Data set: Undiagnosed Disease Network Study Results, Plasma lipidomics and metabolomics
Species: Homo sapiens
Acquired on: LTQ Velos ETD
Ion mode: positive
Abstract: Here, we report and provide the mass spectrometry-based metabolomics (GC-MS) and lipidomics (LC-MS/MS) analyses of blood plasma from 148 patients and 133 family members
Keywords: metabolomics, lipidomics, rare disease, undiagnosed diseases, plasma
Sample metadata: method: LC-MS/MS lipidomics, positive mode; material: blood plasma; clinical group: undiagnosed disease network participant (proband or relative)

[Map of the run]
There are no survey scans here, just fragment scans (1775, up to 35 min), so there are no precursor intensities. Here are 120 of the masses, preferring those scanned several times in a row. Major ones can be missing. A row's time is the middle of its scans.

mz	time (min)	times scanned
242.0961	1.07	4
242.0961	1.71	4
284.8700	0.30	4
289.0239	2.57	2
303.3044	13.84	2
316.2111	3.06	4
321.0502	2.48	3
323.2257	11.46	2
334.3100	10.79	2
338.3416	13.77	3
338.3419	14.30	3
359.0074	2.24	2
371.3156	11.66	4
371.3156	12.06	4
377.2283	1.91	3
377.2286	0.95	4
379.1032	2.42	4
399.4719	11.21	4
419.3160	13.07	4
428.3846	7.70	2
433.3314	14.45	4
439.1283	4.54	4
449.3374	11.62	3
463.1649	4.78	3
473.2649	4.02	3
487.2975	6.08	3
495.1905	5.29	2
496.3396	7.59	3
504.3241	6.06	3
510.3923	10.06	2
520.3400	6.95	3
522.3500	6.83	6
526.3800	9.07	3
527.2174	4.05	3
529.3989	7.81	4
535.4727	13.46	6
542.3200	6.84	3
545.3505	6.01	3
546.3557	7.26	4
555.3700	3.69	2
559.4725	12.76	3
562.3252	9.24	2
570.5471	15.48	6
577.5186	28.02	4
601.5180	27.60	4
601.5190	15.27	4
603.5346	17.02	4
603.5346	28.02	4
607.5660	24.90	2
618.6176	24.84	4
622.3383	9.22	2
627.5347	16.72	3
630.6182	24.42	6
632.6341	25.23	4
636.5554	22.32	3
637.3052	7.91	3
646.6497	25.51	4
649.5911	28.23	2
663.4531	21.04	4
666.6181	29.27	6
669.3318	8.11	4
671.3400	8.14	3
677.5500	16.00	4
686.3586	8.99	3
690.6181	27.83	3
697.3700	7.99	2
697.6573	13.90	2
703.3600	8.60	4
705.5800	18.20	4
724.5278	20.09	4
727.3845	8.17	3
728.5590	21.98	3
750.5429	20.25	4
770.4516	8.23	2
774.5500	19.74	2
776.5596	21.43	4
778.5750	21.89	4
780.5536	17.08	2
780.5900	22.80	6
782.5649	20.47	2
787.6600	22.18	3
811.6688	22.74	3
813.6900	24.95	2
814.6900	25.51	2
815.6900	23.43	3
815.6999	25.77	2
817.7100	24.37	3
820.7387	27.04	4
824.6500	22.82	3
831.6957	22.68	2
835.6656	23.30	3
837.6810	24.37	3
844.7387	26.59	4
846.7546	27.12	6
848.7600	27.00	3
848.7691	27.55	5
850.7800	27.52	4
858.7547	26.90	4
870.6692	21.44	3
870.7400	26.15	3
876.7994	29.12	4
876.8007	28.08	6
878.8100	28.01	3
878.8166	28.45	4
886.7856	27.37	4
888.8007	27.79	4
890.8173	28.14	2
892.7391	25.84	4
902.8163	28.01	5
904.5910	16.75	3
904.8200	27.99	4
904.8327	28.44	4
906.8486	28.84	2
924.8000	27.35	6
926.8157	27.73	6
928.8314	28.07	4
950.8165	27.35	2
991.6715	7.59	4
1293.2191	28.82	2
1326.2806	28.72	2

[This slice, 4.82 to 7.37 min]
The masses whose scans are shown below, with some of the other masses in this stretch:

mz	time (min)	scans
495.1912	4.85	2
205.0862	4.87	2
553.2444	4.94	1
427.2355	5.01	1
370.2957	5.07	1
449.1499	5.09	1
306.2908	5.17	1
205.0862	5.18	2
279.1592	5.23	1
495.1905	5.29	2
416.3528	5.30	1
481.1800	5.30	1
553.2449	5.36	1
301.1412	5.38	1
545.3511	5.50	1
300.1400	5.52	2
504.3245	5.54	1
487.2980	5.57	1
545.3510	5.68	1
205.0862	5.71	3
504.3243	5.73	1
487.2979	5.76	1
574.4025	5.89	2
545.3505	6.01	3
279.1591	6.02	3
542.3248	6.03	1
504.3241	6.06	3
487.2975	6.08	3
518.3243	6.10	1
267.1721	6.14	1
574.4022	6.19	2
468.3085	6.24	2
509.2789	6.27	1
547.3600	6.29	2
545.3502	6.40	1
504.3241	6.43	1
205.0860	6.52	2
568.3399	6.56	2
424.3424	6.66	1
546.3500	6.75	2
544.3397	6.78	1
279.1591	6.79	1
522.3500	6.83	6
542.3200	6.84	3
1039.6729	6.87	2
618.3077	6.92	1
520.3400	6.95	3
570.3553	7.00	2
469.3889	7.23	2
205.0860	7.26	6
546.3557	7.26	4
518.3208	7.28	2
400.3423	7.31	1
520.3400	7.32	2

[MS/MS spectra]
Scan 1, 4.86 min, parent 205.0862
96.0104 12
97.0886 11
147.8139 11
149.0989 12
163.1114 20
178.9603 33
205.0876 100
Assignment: Likely inorganic or metal-containing ion. A better scan would help confirm this. Confidence 0.78.

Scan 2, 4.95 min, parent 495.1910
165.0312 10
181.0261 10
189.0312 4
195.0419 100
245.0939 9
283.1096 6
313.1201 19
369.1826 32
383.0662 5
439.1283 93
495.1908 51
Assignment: Precursor loses C4H8 to 439.1283. Ranked ion formulas (unconfirmed): C21H37O9P2+ 0.84. Top candidate: [M+H]+ of C21H36O9P2. Assuming C21H37O9P2+: fragments: 439.1283 C17H29O9P2+, 383.0662 C13H21O9P2+, 369.1826 C19H30O5P+, 313.1201 C15H22O5P+, 283.1096 C14H20O4P+, 245.0939 C11H18O4P+, 195.0419 C6H12O5P+, 189.0312 C7H10O4P+, 181.0261 C5H10O5P+, 165.0312 C5H10O4P+. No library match.

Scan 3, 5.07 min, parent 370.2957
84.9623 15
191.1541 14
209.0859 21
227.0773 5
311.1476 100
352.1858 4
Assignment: Best ion formula, uncertain: C21H40NO4+. A better scan would help confirm this. Much of the strong signal is not assigned to this ion.

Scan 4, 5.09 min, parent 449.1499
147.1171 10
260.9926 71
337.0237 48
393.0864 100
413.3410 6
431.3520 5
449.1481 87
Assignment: Precursor loses C4H8 to 393.0864. Low-mass fragments fit 147.1171 C11H15+. No confident formula. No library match.

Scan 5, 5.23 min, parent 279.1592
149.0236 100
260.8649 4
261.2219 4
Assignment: Tentatively Dibutyl phthalate, CCCCOC(=O)c1ccccc1C(=O)OCCCC or a related isomer (C16H22O4, [M+H]+). Confidence 0.51.
Peak assignments: m/z 149.0236 C8H5O3+

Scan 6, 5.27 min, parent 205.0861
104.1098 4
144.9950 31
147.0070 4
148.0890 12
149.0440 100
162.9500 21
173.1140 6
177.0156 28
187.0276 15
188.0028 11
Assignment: Best ion formula, uncertain: C12H13O3+. A better scan would help confirm this. Much of the strong signal is not assigned to this ion.

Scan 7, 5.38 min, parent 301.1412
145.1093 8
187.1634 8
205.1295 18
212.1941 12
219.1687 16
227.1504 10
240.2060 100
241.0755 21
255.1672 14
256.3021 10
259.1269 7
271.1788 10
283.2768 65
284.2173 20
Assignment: The ion is C16H22NaO4+. Another ion of the same compound would help confirm this. Much of the strong signal is not assigned to this ion.

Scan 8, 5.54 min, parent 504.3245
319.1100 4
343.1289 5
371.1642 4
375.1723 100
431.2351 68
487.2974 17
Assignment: Best ion formula, uncertain: C29H47NO4P+. Confidence 0.59.
Peak assignments: m/z 319.1100 C17H20O4P+; m/z 375.1723 C21H28O4P+; m/z 431.2351 C25H36O4P+; m/z 487.2974 C29H44O4P+
Structure candidates for C29H43O4P [M+NH4]+, most likely first: CC(C)(C)c1cc2c(c(C(C)(C)C)c1)OP(=O)(O)Oc1c(cc(C(C)(C)C)cc1C(C)(C)C)C2, p=0.47; other, p=0.53

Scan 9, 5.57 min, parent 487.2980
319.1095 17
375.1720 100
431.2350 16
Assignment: [M+H]+ of C29H43O4P; best candidate, uncertain: CC(C)(C)c1cc2c(c(C(C)(C)C)c1)OP(=O)(O)Oc1c(cc(C(C)(C)C)cc1C(C)(C)C)C2. Confidence 0.52. Likely class: Organic phosphoric acids and derivatives.
Peak assignments: m/z 319.1095 C17H20O4P+; m/z 375.1720 C21H28O4P+; m/z 431.2350 C25H36O4P+
Structure candidates for C29H43O4P [M+H]+, most likely first: CC(C)(C)c1cc2c(c(C(C)(C)C)c1)OP(=O)(O)Oc1c(cc(C(C)(C)C)cc1C(C)(C)C)C2, p=0.52; other, p=0.48

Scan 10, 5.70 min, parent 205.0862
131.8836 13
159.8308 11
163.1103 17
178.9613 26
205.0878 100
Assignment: Best ion formula, uncertain: C12H13O3+. A better scan would help confirm this.

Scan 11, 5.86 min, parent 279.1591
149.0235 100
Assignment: Tentatively Dibutyl phthalate, CCCCOC(=O)c1ccccc1C(=O)OCCCC or a related isomer (C16H22O4, [M+H]+). Confidence 0.51. Likely class: Benzene and substituted derivatives.
Peak assignments: m/z 149.0235 C8H5O3+

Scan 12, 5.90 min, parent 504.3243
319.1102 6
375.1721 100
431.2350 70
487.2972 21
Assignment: Best ion formula, uncertain: C29H47NO4P+. Confidence 0.59.
Peak assignments: m/z 319.1102 C17H20O4P+; m/z 375.1721 C21H28O4P+; m/z 431.2350 C25H36O4P+; m/z 487.2972 C29H44O4P+
Structure candidates for C29H43O4P [M+NH4]+, most likely first: CC(C)(C)c1cc2c(c(C(C)(C)C)c1)OP(=O)(O)Oc1c(cc(C(C)(C)C)cc1C(C)(C)C)C2, p=0.47; other, p=0.53

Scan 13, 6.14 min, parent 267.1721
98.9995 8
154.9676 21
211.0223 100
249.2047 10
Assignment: Best ion formula, uncertain: C12H28O4P+. A better scan would help confirm this. Much of the strong signal is not assigned to this ion.

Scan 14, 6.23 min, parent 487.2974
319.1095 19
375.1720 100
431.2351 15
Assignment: [M+H]+ of C29H43O4P; best candidate, uncertain: CC(C)(C)c1cc2c(c(C(C)(C)C)c1)OP(=O)(O)Oc1c(cc(C(C)(C)C)cc1C(C)(C)C)C2. Confidence 0.54. Likely class: Organic phosphoric acids and derivatives.
Peak assignments: m/z 319.1095 C17H20O4P+; m/z 375.1720 C21H28O4P+; m/z 431.2351 C25H36O4P+
Structure candidates for C29H43O4P [M+H]+, most likely first: CC(C)(C)c1cc2c(c(C(C)(C)C)c1)OP(=O)(O)Oc1c(cc(C(C)(C)C)cc1C(C)(C)C)C2, p=0.54; CC(C)(C)c1ccc2c(C(C)(C)C)c1Cc1c(C(C)(C)C)ccc(c1C(C)(C)C)OP(=O)(O)O2, p=0.04; COP1(=O)Oc2c(cc(C(C)(C)C)cc2C(C)(C)C)-c2cc(C(C)(C)C)cc(C(C)(C)C)c2O1, p=0.04; CC(C)(C)c1cc2c(c(C(C)(C)C)c1)Cc1c(cc(C(C)(C)C)cc1C(C)(C)C)OP(=O)(O)O2, p=0.04; other, p=0.34

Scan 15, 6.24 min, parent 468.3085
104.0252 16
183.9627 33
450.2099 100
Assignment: The ion is C22H47NO7P+. A better scan would help confirm this. Much of the strong signal is not assigned to this ion.

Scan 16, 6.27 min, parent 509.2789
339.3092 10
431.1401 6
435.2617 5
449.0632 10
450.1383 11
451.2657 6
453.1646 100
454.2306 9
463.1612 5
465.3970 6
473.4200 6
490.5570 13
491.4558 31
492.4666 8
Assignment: Best ion formula, uncertain: C29H43NaO4P+. Another ion of the same compound would help confirm this.

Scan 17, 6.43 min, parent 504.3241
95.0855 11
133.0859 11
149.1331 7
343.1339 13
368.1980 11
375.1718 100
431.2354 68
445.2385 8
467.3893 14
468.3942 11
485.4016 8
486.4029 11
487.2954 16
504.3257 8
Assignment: [M+NH4]+ of C29H43O4P; best candidate, uncertain: CC(C)(C)c1cc2c(c(C(C)(C)C)c1)OP(=O)(O)Oc1c(cc(C(C)(C)C)cc1C(C)(C)C)C2. Confidence 0.57.
Peak assignments: m/z 95.0855 C7H11+; m/z 149.1331 C11H17+; m/z 368.1980 C19H31NO4P+; m/z 375.1718 C21H28O4P+; m/z 431.2354 C25H36O4P+; m/z 487.2954 C29H44O4P+; m/z 504.3257 precursor
Structure candidates for C29H43O4P [M+NH4]+, most likely first: CC(C)(C)c1cc2c(c(C(C)(C)C)c1)OP(=O)(O)Oc1c(cc(C(C)(C)C)cc1C(C)(C)C)C2, p=0.57; other, p=0.43

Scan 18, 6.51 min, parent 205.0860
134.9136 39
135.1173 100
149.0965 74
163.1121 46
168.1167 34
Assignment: Best ion formula, uncertain: C12H13O3+. A better scan would help confirm this.

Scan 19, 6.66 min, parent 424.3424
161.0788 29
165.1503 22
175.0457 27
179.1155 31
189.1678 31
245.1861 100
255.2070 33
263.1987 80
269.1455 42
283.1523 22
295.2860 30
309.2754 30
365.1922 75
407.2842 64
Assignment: Best ion formula, uncertain: C25H46NO4+. Much of the strong signal is not assigned to this ion.

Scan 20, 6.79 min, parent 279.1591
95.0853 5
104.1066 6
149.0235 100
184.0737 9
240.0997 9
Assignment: Tentatively Dibutyl phthalate, CCCCOC(=O)c1ccccc1C(=O)OCCCC or a related isomer (C16H22O4, [M+H]+). Confidence 0.50. Likely class: Benzene and substituted derivatives.
Peak assignments: m/z 95.0853 C7H11+; m/z 149.0235 C8H5O3+

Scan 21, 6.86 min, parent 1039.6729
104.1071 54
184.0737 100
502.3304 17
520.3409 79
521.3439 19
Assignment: Best ion formula, uncertain: C52H101N2O14P2+. Confidence 0.84. Likely class: Glycerophospholipids.
Peak assignments: m/z 104.1071 C5H14NO+; m/z 184.0737 C5H15NO4P+

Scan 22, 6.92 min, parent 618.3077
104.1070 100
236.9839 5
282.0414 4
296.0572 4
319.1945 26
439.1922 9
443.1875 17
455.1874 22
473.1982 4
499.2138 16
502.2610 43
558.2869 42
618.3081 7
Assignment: Precursor loses C2H4O2 to 558.2869. Low-mass fragments fit 104.1070 C5H14NO+. Commonly read as 104.1070 (choline), though other structures fit. No confident formula. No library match.

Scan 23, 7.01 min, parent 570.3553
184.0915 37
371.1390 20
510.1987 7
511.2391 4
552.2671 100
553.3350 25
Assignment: The ion is C30H53NO7P+. A better scan would help confirm this. Much of the strong signal is not assigned to this ion.

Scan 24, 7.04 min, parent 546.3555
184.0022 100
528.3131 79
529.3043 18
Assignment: The ion is C28H53NO7P+. A better scan would help confirm this.

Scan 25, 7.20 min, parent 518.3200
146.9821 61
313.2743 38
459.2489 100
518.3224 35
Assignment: A weak lead: LPC 16:0, C24H50NO7P, [M+Na]+. Confidence 0.64.
Peak assignments: m/z 146.9821 C2H5NaO4P+; m/z 313.2743 C19H37O3+; m/z 459.2489 C21H41NaO7P+; m/z 518.3224 precursor

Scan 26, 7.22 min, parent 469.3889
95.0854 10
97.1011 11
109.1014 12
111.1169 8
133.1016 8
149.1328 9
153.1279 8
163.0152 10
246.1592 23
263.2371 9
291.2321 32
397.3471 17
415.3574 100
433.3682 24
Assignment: Likely formula C28H52O5 ([M+H]+, ion C28H53O5+). Confidence 0.70.
Peak assignments: m/z 95.0854 C7H11+; m/z 97.1011 C7H13+; m/z 109.1014 C8H13+; m/z 111.1169 C8H15+; m/z 133.1016 C10H13+; m/z 149.1328 C11H17+; m/z 153.1279 C10H17O+; m/z 263.2371 C18H31O+; m/z 397.3471 C28H45O+; m/z 415.3574 C28H47O2+; m/z 433.3682 C28H49O3+

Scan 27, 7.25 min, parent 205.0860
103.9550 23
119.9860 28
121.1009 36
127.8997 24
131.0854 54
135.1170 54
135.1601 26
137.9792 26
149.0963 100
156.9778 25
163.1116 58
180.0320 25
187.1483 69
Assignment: Best ion formula, uncertain: C12H13O3+.

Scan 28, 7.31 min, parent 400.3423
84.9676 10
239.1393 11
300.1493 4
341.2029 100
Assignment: The ion is C23H46NO4+. A better scan would help confirm this. Much of the strong signal is not assigned to this ion.

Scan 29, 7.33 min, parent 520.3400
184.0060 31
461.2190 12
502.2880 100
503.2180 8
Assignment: The ion is C26H51NO7P+. A better scan would help confirm this. Much of the strong signal is not assigned to this ion.

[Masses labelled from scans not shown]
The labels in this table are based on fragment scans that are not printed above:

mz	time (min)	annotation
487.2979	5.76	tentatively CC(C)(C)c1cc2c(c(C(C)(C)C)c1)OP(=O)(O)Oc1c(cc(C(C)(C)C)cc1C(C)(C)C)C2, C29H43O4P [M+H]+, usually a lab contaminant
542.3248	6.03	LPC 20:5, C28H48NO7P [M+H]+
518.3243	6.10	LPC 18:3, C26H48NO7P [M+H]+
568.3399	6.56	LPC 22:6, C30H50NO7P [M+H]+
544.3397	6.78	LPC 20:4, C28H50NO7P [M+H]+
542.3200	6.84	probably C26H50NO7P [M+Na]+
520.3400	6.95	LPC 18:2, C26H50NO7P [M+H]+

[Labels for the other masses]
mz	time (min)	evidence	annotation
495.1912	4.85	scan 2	unassigned
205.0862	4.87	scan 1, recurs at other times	probably an inorganic or metal-containing ion (perhaps background, or a peak's tail)
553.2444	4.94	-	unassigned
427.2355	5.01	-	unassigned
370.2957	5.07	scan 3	tentatively C21H40NO4+ (the spectrum may be mixed)
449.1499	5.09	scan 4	unassigned
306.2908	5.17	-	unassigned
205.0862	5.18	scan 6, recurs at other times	tentatively C12H13O3+ (the spectrum may be mixed) (perhaps background, or a peak's tail)
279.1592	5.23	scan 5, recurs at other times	tentatively Dibutyl phthalate or an isomer, C16H22O4 [M+H]+, usually a lab contaminant (perhaps background, or a peak's tail)
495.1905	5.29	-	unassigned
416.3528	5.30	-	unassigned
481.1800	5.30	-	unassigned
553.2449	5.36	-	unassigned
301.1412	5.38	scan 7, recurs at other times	probably C16H22NaO4+ (the spectrum may be mixed) (perhaps background, or a peak's tail)
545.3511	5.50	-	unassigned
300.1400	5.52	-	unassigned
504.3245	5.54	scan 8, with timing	probably [M+NH4]+ of the molecule that gives 487.2980 (C29H43O4P), usually a lab contaminant
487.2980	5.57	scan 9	tentatively CC(C)(C)c1cc2c(c(C(C)(C)C)c1)OP(=O)(O)Oc1c(cc(C(C)(C)C)cc1C(C)(C)C)C2, C29H43O4P [M+H]+, usually a lab contaminant
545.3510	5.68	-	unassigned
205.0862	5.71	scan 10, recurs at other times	tentatively C12H13O3+ (perhaps background, or a peak's tail)
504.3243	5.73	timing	probably [M+NH4]+ of the molecule that gives 487.2979 (C29H43O4P), usually a lab contaminant
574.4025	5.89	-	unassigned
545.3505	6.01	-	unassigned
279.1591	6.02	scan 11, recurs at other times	tentatively Dibutyl phthalate or an isomer, C16H22O4 [M+H]+, usually a lab contaminant (perhaps background, or a peak's tail)
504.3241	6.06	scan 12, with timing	probably [M+NH4]+ of the molecule that gives 487.2975 (C29H43O4P), usually a lab contaminant
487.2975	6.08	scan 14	tentatively CC(C)(C)c1cc2c(c(C(C)(C)C)c1)OP(=O)(O)Oc1c(cc(C(C)(C)C)cc1C(C)(C)C)C2, C29H43O4P [M+H]+, usually a lab contaminant
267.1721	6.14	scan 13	tentatively C12H28O4P+ (the spectrum may be mixed)
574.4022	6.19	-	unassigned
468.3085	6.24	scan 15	probably C22H47NO7P+ (the spectrum may be mixed)
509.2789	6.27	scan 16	tentatively C29H43NaO4P+
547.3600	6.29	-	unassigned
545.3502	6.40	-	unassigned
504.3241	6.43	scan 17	tentatively CC(C)(C)c1cc2c(c(C(C)(C)C)c1)OP(=O)(O)Oc1c(cc(C(C)(C)C)cc1C(C)(C)C)C2, C29H43O4P [M+NH4]+, usually a lab contaminant
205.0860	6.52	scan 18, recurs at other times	tentatively C12H13O3+ (perhaps background, or a peak's tail)
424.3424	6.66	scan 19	tentatively C25H46NO4+ (the spectrum may be mixed)
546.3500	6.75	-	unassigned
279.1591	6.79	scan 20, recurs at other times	tentatively Dibutyl phthalate or an isomer, C16H22O4 [M+H]+, usually a lab contaminant (perhaps background, or a peak's tail)
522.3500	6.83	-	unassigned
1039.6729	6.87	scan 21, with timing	probably [2M+H]+ of the molecule that gives 542.3200 (C26H50NO7P)
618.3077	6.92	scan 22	unassigned
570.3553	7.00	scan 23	probably C30H53NO7P+ (the spectrum may be mixed)
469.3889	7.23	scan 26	probably C28H52O5 [M+H]+
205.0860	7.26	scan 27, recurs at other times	tentatively C12H13O3+ (perhaps background, or a peak's tail)
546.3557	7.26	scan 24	probably C28H53NO7P+
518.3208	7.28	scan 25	tentatively LPC 16:0, C24H50NO7P [M+Na]+
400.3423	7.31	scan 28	probably C23H46NO4+ (the spectrum may be mixed)
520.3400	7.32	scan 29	probably C26H51NO7P+ (the spectrum may be mixed)

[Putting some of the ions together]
- At 5.57 min, 2 masses probably come from one molecule, tentatively CC(C)(C)c1cc2c(c(C(C)(C)C)c1)OP(=O)(O)Oc1c(cc(C(C)(C)C)cc1C(C)(C)C)C2 (C29H43O4P), usually a lab contaminant: 487.2980 [M+H]+ and 504.3245 [M+NH4]+.
- At 5.76 min, 2 masses probably come from one molecule, tentatively CC(C)(C)c1cc2c(c(C(C)(C)C)c1)OP(=O)(O)Oc1c(cc(C(C)(C)C)cc1C(C)(C)C)C2 (C29H43O4P), usually a lab contaminant: 487.2979 [M+H]+ and 504.3243 [M+NH4]+.
- At 6.08 min, 2 masses probably come from one molecule, tentatively CC(C)(C)c1cc2c(c(C(C)(C)C)c1)OP(=O)(O)Oc1c(cc(C(C)(C)C)cc1C(C)(C)C)C2 (C29H43O4P), usually a lab contaminant: 487.2975 [M+H]+ and 504.3241 [M+NH4]+.
- At 6.84 min, 2 masses probably come from one molecule, C26H50NO7P: 542.3200 [M+Na]+ and 1039.6729 [2M+H]+.